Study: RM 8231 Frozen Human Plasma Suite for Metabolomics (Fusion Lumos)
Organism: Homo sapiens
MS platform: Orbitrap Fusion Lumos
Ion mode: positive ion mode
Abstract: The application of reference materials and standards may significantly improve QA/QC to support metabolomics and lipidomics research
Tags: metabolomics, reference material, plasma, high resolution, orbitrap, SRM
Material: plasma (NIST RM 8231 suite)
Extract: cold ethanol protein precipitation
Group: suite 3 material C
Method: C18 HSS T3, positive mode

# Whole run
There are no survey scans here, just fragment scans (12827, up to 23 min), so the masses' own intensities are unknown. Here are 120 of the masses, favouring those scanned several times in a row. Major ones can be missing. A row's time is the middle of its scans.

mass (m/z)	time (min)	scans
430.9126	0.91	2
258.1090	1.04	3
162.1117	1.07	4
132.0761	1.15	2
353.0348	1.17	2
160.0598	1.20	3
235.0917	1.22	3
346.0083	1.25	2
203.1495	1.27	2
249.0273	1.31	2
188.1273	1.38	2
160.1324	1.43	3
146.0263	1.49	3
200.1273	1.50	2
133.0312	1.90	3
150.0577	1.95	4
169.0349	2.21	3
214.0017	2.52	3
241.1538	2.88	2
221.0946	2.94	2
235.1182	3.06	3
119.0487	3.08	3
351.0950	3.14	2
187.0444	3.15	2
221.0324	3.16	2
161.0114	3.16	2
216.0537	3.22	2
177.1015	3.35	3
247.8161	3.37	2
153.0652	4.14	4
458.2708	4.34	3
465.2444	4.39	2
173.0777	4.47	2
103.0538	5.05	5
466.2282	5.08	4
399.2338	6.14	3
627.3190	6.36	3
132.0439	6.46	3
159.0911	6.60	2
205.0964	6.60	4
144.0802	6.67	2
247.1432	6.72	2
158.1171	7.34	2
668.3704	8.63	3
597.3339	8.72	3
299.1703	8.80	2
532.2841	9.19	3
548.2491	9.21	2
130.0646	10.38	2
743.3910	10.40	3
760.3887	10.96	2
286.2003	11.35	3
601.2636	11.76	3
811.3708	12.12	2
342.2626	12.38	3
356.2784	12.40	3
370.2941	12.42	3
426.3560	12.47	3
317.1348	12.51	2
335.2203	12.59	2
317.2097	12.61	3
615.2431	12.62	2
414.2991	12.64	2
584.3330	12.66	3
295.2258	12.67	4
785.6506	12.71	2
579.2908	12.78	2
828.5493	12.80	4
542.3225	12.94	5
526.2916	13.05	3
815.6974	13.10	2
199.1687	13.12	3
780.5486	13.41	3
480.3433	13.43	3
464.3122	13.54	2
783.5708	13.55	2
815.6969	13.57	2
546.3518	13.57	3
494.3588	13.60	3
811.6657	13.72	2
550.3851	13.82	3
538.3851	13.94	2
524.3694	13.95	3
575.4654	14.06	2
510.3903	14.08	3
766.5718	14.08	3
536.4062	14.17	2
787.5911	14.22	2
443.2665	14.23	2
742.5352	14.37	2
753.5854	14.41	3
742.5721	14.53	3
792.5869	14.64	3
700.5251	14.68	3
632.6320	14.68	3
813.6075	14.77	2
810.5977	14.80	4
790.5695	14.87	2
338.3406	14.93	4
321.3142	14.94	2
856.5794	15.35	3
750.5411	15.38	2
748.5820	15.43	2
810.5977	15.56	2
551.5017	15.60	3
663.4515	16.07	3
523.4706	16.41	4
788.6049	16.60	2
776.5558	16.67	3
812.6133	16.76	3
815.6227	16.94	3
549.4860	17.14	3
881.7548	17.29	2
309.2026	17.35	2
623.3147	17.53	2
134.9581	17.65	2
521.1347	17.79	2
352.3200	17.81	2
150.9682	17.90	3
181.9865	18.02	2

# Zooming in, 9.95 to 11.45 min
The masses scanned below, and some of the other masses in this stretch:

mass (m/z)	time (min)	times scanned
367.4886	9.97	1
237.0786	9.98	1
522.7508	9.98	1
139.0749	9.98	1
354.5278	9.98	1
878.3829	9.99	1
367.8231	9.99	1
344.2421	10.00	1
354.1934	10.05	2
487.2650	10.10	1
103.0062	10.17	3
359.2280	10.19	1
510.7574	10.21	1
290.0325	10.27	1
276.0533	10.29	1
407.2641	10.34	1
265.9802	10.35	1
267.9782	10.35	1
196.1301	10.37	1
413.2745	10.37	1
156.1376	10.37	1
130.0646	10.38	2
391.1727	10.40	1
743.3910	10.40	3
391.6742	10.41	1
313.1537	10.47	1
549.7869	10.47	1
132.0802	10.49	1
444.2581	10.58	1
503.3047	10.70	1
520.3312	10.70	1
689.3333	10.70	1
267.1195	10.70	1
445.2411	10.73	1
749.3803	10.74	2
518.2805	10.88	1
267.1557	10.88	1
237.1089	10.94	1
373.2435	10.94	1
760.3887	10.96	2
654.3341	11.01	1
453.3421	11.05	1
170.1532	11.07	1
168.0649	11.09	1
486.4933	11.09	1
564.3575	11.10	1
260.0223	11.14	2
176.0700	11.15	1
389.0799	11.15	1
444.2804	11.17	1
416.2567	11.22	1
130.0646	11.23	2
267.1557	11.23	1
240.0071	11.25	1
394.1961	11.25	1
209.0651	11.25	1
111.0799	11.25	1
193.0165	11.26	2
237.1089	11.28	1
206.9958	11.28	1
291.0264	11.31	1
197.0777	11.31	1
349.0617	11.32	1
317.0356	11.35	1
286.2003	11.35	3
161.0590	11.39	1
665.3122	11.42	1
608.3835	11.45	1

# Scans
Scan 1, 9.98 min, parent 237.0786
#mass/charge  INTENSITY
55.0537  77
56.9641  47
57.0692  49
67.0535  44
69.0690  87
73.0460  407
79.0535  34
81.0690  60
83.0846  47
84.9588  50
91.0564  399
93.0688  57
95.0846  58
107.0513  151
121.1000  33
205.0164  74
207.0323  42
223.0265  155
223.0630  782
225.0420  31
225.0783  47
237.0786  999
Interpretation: Likely siloxane background ion. Estimated probability 0.95.

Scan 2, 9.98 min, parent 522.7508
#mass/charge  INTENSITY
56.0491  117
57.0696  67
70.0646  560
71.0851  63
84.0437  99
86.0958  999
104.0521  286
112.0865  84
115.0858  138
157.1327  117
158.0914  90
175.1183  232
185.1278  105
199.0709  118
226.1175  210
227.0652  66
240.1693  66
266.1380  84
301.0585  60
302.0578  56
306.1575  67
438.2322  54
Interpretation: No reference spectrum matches. Formula: undetermined. By mass alone: 158.0914 C6H12N3O2+, 157.1327 C8H17N2O+, 115.0858 C5H11N2O+, 112.0865 C5H10N3+, 86.0958 C5H12N+, 84.0437 C4H6NO+, 71.0851 C5H11+, 70.0646 C4H8N+, 57.0696 C4H9+, 56.0491 C3H6N+.

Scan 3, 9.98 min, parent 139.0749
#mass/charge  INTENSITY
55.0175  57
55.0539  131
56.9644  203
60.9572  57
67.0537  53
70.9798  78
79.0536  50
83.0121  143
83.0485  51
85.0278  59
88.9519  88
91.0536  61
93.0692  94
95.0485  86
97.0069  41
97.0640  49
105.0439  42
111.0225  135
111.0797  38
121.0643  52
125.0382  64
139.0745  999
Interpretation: Ion formula probably C8H11O2+. This spectrum alone may not be enough to confirm it. Estimated probability 0.82.
Peak assignments: 55.0175 C3H3O+ (C5H8O lost); 55.0539 C4H7+ (C4H4O2 lost); 67.0537 C5H7+ (C3H4O2 lost); 79.0536 C6H7+ (C2H4O2 lost); 83.0121 C4H3O2+ (C4H8 lost); 83.0485 C5H7O+ (C3H4O lost); 85.0278 C4H5O2+ (C4H6 lost); 91.0536 C7H7+ (CH4O2 lost); 93.0692 C7H9+ (CH2O2 lost); 95.0485 C6H7O+ (C2H4O lost); 97.0640 C6H9O+ (C2H2O lost); 111.0797 C7H11O+ (CO lost); 121.0643 C8H9O+ (H2O lost); 139.0745 C8H11O2+ precursor

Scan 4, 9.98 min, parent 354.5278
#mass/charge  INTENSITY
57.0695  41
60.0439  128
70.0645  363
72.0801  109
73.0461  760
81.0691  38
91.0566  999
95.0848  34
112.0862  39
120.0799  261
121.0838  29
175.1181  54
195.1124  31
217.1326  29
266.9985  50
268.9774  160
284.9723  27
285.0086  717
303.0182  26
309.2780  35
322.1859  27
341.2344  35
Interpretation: Likely siloxane background ion. Estimated probability 0.95.

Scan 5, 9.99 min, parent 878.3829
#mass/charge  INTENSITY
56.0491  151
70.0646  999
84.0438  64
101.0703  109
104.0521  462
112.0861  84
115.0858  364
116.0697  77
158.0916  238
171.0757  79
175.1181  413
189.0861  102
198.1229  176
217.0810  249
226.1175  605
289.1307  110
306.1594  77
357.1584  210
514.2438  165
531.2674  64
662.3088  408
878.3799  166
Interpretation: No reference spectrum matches. Formula: undetermined. By mass alone: 171.0757 C7H11N2O3+, 158.0916 C6H12N3O2+, 116.0697 C5H10NO2+, 115.0858 C5H11N2O+, 112.0861 C5H10N3+, 101.0703 C4H9N2O+, 84.0438 C4H6NO+, 70.0646 C4H8N+, 56.0491 C3H6N+.

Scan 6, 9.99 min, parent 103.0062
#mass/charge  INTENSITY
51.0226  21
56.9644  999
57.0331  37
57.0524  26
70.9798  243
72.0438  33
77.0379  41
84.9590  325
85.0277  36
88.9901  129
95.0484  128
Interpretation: Likely inorganic or metal-containing ion. Estimated probability 0.80.

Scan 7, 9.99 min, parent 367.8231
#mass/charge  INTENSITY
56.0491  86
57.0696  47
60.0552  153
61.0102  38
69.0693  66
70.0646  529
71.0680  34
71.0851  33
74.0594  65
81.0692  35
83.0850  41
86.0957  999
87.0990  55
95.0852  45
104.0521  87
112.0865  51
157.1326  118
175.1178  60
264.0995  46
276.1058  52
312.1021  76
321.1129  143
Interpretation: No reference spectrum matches. Formula: undetermined. By mass alone: 157.1326 C8H17N2O+, 112.0865 C5H10N3+, 86.0957 C5H12N+, 74.0594 C3H8NO+, 70.0646 C4H8N+, 69.0693 C5H9+, 56.0491 C3H6N+.

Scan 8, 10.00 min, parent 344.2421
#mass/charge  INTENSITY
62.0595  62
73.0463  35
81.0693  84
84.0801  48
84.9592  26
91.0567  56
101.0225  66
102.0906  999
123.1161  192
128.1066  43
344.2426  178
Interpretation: C18H34NO5+; most likely C18H33NO5 as [M+H]+. No structure assigned. Estimated probability 0.96.
Peak assignments: 62.0595 C2H8NO+; 81.0693 C6H9+; 84.0801 C5H10N+; 101.0225 C4H5O3+; 102.0906 C5H12NO+; 123.1161 C9H15+; 128.1066 C7H14NO+; 344.2426 C18H34NO5+ precursor

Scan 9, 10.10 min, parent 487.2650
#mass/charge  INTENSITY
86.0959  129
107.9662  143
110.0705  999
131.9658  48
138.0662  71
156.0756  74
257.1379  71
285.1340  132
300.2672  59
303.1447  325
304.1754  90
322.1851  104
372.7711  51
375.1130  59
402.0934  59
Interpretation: C24H35N6O5+; most likely C24H34N6O5 as [M+H]+. No structure assigned. Estimated probability 0.98. Class: Polypeptides.
Structure candidates for C24H34N6O5 [M+H]+, most likely first: 9% CC(C)CC(NC(=O)C(C)N)C(=O)NC(Cc1cnc[nH]1)C(=O)NC(Cc1ccccc1)C(=O)O (in silico); 7% CCC(C)C(NC(=O)C(C)N)C(=O)NC(Cc1cnc[nH]1)C(=O)NC(Cc1ccccc1)C(=O)O (in silico); 84% other
Peak assignments: 86.0959 C5H12N+; 110.0705 C5H8N3+; 156.0756 C6H10N3O2+; 257.1379 C14H17N4O+; 285.1340 C17H19NO3+•; 300.2672 C21H34N+; 303.1447 C17H21NO4+•; 304.1754 C15H22N5O2+; 322.1851 C15H24N5O3+

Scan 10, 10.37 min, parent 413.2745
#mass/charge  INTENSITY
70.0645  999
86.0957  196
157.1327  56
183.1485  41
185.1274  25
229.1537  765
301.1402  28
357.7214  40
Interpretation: C20H37N4O5+; most likely C20H36N4O5 as [M+H]+. No structure assigned. Estimated probability 0.99. Class: Polypeptides.
Peak assignments: 70.0645 C4H8N+; 86.0957 C5H12N+; 157.1327 C8H17N2O+; 183.1485 C10H19N2O+; 229.1537 C11H21N2O3+

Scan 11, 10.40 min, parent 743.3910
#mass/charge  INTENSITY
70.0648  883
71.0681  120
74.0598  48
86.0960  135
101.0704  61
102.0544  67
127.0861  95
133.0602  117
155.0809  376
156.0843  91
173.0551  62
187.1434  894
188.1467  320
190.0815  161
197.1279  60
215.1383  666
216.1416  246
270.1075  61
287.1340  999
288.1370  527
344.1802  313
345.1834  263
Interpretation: C32H55N8O12+; most likely C32H54N8O12 as [M+H]+. No structure assigned. Estimated probability 0.95. Class: Carboxylic acids and derivatives.
Peak assignments: 70.0648 C4H8N+; 74.0598 C3H8NO+; 86.0960 C5H12N+; 101.0704 C4H9N2O+; 102.0544 C4H8NO2+; 127.0861 C6H11N2O+; 133.0602 C4H9N2O3+; 155.0809 C7H11N2O2+; 187.1434 C9H19N2O2+; 197.1279 C10H17N2O2+; 215.1383 C10H19N2O3+; 288.1370 C20H18NO+

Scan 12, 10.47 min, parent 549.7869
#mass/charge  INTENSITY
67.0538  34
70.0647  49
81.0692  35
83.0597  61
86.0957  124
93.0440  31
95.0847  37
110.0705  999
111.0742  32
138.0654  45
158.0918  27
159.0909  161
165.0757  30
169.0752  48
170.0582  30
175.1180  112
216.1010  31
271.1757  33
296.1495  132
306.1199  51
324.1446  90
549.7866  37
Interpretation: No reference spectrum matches. Formula: undetermined. By mass alone: 159.0909 C10H11N2+, 110.0705 C5H8N3+, 86.0957 C5H12N+, 83.0597 C4H7N2+.

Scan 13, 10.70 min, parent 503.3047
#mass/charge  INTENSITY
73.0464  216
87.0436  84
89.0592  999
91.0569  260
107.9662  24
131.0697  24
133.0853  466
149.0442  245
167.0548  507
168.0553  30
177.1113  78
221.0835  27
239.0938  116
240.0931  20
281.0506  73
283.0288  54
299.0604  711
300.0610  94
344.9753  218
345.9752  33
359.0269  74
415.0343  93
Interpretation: Likely undecaethylene glycol, OCCOCCOCCOCCOCCOCCOCCOCCOCCOCCOCCO (C22H46O12, [M+H]+). Estimated probability 0.84. Class: Organooxygen compounds.
Structure candidates for C22H46O12 [M+H]+, most likely first: 84% undecaethylene glycol, OCCOCCOCCOCCOCCOCCOCCOCCOCCOCCOCCO; 16% other
Peak assignments: 87.0436 C4H7O2+; 89.0592 C4H9O2+ (piece *CCOCCO); 133.0853 C6H13O3+ (piece *CCOCCOCCO); 149.0442 C5H9O5+; 167.0548 C5H11O6+; 177.1113 C8H17O4+ (piece *CCOCCOCCOCCO)

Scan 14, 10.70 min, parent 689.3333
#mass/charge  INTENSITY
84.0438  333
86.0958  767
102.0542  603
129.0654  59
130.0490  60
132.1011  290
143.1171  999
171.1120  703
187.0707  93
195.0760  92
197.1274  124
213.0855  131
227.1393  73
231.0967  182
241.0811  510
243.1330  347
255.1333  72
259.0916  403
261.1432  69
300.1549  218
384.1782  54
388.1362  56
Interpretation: C29H49N6O13+; most likely C29H48N6O13 as [M+H]+. No structure assigned. Estimated probability 0.98.
Peak assignments: 84.0438 C4H6NO+; 86.0958 C5H12N+; 102.0542 C4H8NO2+; 129.0654 C5H9N2O2+; 130.0490 C5H8NO3+; 132.1011 C6H14NO2+; 143.1171 C7H15N2O+; 171.1120 C8H15N2O2+; 195.0760 C9H11N2O3+; 197.1274 C10H17N2O2+; 213.0855 C9H13N2O4+; 255.1333 C13H15N6+

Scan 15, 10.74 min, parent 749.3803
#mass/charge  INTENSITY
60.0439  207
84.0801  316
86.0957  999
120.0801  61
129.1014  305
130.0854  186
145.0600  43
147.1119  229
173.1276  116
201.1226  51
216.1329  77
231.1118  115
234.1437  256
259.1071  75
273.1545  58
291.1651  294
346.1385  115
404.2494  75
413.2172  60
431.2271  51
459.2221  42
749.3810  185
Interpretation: C34H53N8O11+; most likely C34H52N8O11 as [M+H]+. No structure assigned. Estimated probability 0.94. Class: Polypeptides.
Peak assignments: 60.0439 C2H6NO+; 84.0801 C5H10N+; 86.0957 C5H12N+; 120.0801 C8H10N+; 129.1014 C6H13N2O+; 130.0854 C6H12NO2+; 145.0600 C5H9N2O3+; 147.1119 C6H15N2O2+; 173.1276 C8H17N2O2+; 201.1226 C9H17N2O3+; 216.1329 C9H18N3O3+; 231.1118 C13H15N2O2+; 749.3810 C34H53N8O11+ precursor

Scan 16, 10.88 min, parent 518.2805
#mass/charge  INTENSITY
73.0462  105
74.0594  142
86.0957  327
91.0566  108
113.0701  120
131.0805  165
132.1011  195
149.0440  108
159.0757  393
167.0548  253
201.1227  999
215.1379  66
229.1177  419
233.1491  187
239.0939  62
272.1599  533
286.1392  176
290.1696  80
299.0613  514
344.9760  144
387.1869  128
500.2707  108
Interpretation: C22H40N5O9+; most likely C22H39N5O9 as [M+H]+. No structure assigned. Estimated probability 0.99. Class: Polypeptides.
Peak assignments: 74.0594 C3H8NO+; 86.0957 C5H12N+; 113.0701 C5H9N2O+; 131.0805 C5H11N2O2+; 132.1011 C6H14NO2+; 159.0757 C6H11N2O3+; 201.1227 C9H17N2O3+; 215.1379 C10H19N2O3+; 286.1392 C14H22O6+•; 290.1696 C12H24N3O5+; 299.0613 C12H13NO8+•

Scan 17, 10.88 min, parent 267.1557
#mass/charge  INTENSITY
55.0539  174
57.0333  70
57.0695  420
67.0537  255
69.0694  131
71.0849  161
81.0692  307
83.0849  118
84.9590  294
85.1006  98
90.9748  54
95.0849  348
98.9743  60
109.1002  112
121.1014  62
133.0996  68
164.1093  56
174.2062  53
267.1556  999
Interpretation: Composition C11H19N6O2+; not identified further. May be an in-source fragment. Estimated probability 0.96.
Peak assignments: 55.0539 C4H7+; 57.0333 C3H5O+; 57.0695 C4H9+; 67.0537 C5H7+; 69.0694 C5H9+; 71.0849 C5H11+; 81.0692 C6H9+; 83.0849 C6H11+; 85.1006 C6H13+; 95.0849 C7H11+; 267.1556 C11H19N6O2+ precursor

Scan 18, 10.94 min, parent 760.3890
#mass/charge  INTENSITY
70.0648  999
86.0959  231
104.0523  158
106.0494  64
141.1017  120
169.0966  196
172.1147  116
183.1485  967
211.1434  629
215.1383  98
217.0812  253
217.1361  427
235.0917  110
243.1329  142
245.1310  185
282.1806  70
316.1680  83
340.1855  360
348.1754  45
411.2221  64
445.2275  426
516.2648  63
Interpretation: C33H58N7O11S+; most likely C33H57N7O11S as [M+H]+. No structure assigned. Estimated probability 0.97. Class: Polypeptides.
Peak assignments: 70.0648 C4H8N+; 86.0959 C5H12N+; 104.0523 C4H10NS+; 106.0494 C3H8NO3+; 141.1017 C7H13N2O+; 169.0966 C8H13N2O2+; 172.1147 C9H18NS+; 183.1485 C10H19N2O+; 211.1434 C11H19N2O2+; 215.1383 C10H19N2O3+; 217.1361 C10H21N2OS+; 316.1680 C22H22NO+; 340.1855 C17H22N7O+; 516.2648 C19H42N5O9S+

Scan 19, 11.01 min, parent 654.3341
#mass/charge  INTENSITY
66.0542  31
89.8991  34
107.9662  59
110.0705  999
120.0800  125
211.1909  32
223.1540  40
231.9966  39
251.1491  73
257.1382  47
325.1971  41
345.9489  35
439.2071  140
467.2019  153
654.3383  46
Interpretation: C31H44N9O7+; most likely C31H43N9O7 as [M+H]+. No structure assigned. Estimated probability 0.99. Class: Polypeptides.
Structure candidates for C31H43N9O7 [M+H]+, most likely first: 12% CC(C)CC(NC(=O)C(Cc1cnc[nH]1)NC(=O)C(Cc1ccccc1)NC(=O)C(C)NC(=O)C1CCC(=O)N1)C(=O)NCC(N)=O (in silico); 3% CCC(C)C(NC(=O)C(Cc1cnc[nH]1)NC(=O)C(Cc1ccccc1)NC(=O)C(C)NC(=O)C1CCC(=O)N1)C(=O)NCC(N)=O (in silico); 85% other
Peak assignments: 110.0705 C5H8N3+; 120.0800 C8H10N+; 223.1540 C11H19N4O+; 251.1491 C12H19N4O2+; 257.1382 C14H17N4O+; 654.3383 C31H44N9O7+ precursor

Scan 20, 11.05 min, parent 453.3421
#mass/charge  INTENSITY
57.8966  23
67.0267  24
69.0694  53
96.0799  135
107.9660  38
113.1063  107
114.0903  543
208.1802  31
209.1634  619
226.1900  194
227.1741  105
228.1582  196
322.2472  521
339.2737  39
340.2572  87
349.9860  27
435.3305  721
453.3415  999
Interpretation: Composition C24H45N4O4+; not identified further. Estimated probability 0.99. Class: Lactams.
Peak assignments: 69.0694 C5H9+; 96.0799 C6H10N+; 113.1063 C6H13N2+; 114.0903 C6H12NO+; 208.1802 C12H22N3+; 209.1634 C12H21N2O+; 226.1900 C12H24N3O+; 227.1741 C12H23N2O2+; 228.1582 C12H22NO3+; 322.2472 C18H32N3O2+; 339.2737 C18H35N4O2+; 340.2572 C18H34N3O3+; 435.3305 C24H43N4O3+ (H2O lost); 453.3415 C24H45N4O4+ precursor

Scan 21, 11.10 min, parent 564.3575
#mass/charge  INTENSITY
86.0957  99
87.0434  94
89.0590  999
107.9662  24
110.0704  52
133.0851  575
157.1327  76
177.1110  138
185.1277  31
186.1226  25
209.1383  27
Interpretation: Composition C24H54NO13+; not identified further. Estimated probability 1.00. Class: Organooxygen compounds.
Peak assignments: 87.0434 C4H7O2+; 89.0590 C4H9O2+; 133.0851 C6H13O3+; 177.1110 C8H17O4+

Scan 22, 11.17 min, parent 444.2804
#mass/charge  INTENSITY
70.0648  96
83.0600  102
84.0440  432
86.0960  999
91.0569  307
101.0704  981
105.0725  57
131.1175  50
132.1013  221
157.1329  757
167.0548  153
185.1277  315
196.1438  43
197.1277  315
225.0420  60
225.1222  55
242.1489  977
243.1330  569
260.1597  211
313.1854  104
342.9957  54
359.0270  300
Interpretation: C20H38N5O6+; most likely C20H37N5O6 as [M+H]+. No structure assigned. Estimated probability 0.99.
Peak assignments: 70.0648 C4H8N+; 83.0600 C4H7N2+; 84.0440 C4H6NO+; 86.0960 C5H12N+; 101.0704 C4H9N2O+; 131.1175 C6H15N2O+; 132.1013 C6H14NO2+; 157.1329 C8H17N2O+; 185.1277 C9H17N2O2+; 196.1438 C10H18N3O+; 197.1277 C10H17N2O2+; 225.1222 C11H17N2O3+; 242.1489 C11H20N3O3+; 243.1330 C11H19N2O4+; 313.1854 C14H25N4O4+

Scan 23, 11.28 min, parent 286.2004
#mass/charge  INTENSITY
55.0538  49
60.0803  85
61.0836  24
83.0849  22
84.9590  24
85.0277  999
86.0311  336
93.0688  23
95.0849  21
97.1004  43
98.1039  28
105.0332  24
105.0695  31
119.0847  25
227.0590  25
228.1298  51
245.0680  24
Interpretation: [M+H]+ of CAR 8:1, C15H27NO4 (rule-based lipid annotation). The chain is known only by its carbons and double bonds.
Peak assignments: 55.0538 C4H7+; 60.0803 C3H10N+; 85.0277 C4H5O2+; 97.1004 C7H13+

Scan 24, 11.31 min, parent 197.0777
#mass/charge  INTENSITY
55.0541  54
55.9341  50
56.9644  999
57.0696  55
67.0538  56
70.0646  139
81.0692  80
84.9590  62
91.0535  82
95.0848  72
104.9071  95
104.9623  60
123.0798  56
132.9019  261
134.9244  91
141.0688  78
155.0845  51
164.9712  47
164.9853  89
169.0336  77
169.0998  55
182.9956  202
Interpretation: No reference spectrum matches. Formula: undetermined. By mass alone: 95.0848 C7H11+, 81.0692 C6H9+, 67.0538 C5H7+, 57.0696 C4H9+, 55.0541 C4H7+.

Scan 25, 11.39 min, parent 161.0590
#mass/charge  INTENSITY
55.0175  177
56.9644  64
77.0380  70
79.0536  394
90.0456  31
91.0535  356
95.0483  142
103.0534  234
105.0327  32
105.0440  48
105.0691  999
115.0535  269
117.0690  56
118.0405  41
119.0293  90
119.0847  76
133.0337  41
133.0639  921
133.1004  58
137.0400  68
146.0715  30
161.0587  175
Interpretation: Composition C10H9O2+; not identified further. Estimated probability 1.00.
Peak assignments: 55.0175 C3H3O+; 77.0380 C6H5+ (C4H4O2 lost); 79.0536 C6H7+ (C4H2O2 lost); 91.0535 C7H7+ (C3H2O2 lost); 95.0483 C6H7O+ (C4H2O lost); 103.0534 C8H7+ (C2H2O2 lost); 105.0691 C8H9+ (C2O2 lost); 115.0535 C9H7+ (CH2O2 lost); 117.0690 C9H9+ (CO2 lost); 133.0639 C9H9O+ (CO lost); 161.0587 C10H9O2+ precursor

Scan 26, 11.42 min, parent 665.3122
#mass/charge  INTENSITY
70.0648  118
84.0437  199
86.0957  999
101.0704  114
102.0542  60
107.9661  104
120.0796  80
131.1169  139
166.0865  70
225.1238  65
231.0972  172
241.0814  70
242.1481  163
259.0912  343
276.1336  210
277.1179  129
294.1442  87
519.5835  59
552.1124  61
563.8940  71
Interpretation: C30H45N6O11+; most likely C30H44N6O11 as [M+H]+. No structure assigned. Estimated probability 0.98. Class: Carboxylic acids and derivatives.
Structure candidates for C30H44N6O11 [M+H]+, most likely first: 15% CC(C)CC(NC(=O)C(CCC(=O)O)NC(=O)C(N)CCC(=O)O)C(=O)NC(CCC(N)=O)C(=O)NC(Cc1ccccc1)C(=O)O (in silico); 85% other
Peak assignments: 70.0648 C4H8N+; 84.0437 C4H6NO+; 86.0957 C5H12N+; 101.0704 C4H9N2O+; 102.0542 C4H8NO2+; 120.0796 C8H10N+; 131.1169 C6H15N2O+; 231.0972 C10H11N6O+; 241.0814 C11H9N6O+; 242.1481 C11H20N3O3+; 276.1336 C16H20O4+•; 277.1179 C15H13N6+

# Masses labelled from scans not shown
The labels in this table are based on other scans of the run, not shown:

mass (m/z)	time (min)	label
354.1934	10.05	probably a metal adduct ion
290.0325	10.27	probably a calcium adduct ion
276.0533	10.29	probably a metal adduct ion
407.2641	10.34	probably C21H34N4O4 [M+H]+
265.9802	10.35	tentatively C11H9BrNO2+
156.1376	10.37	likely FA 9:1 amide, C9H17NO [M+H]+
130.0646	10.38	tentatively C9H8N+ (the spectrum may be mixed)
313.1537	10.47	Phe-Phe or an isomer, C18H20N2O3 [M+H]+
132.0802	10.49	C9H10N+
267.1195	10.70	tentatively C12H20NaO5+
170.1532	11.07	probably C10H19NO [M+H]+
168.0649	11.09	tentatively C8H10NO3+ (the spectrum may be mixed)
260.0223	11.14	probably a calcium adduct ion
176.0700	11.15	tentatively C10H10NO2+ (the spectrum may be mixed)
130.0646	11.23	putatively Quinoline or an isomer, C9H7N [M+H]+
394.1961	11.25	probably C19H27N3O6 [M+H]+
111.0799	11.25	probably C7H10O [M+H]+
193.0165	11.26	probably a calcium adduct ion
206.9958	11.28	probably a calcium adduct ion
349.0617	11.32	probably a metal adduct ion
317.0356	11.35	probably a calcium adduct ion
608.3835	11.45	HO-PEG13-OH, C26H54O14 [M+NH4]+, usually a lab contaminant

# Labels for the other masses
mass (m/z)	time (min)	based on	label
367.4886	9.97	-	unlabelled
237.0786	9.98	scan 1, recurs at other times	probably a siloxane background ion (perhaps background, or a peak's tail)
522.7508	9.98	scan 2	unlabelled
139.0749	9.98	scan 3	tentatively C8H11O2+
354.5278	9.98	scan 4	probably a siloxane background ion
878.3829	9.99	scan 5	unlabelled
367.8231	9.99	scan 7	unlabelled
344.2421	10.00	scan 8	probably C18H33NO5 [M+H]+
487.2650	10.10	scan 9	probably C24H34N6O5 [M+H]+
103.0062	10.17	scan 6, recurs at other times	probably an inorganic or metal-containing ion (perhaps background, or a peak's tail)
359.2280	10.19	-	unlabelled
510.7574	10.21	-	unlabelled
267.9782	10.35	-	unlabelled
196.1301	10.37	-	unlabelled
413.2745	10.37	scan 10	probably C20H36N4O5 [M+H]+
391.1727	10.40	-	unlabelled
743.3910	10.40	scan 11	probably C32H54N8O12 [M+H]+
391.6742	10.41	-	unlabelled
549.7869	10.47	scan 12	unlabelled
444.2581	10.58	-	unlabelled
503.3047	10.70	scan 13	likely undecaethylene glycol, C22H46O12 [M+H]+, usually a lab contaminant
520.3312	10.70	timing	probably [M+NH4]+ of the molecule that gives 503.3047 (likely undecaethylene glycol), usually a lab contaminant
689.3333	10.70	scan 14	probably C29H48N6O13 [M+H]+
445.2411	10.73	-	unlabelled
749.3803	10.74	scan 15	probably C34H52N8O11 [M+H]+
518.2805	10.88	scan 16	probably C22H39N5O9 [M+H]+
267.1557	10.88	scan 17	probably C11H19N6O2+
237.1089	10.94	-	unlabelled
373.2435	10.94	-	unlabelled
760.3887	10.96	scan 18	probably C33H57N7O11S [M+H]+
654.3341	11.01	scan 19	probably C31H43N9O7 [M+H]+
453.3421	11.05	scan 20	C24H45N4O4+
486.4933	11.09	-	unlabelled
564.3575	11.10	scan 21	C24H54NO13+
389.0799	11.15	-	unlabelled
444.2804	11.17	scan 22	probably C20H37N5O6 [M+H]+
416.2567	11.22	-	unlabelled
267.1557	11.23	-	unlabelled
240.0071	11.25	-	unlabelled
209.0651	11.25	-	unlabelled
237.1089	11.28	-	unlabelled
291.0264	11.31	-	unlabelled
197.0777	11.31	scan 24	unlabelled
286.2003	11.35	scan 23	CAR 8:1, C15H27NO4 [M+H]+
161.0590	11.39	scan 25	C10H9O2+
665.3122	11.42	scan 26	probably C30H44N6O11 [M+H]+

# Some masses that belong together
- At 10.70 min, 2 masses probably come from one molecule, likely undecaethylene glycol (C22H46O12), usually a lab contaminant: 503.3047 [M+H]+ and 520.3312 [M+NH4]+.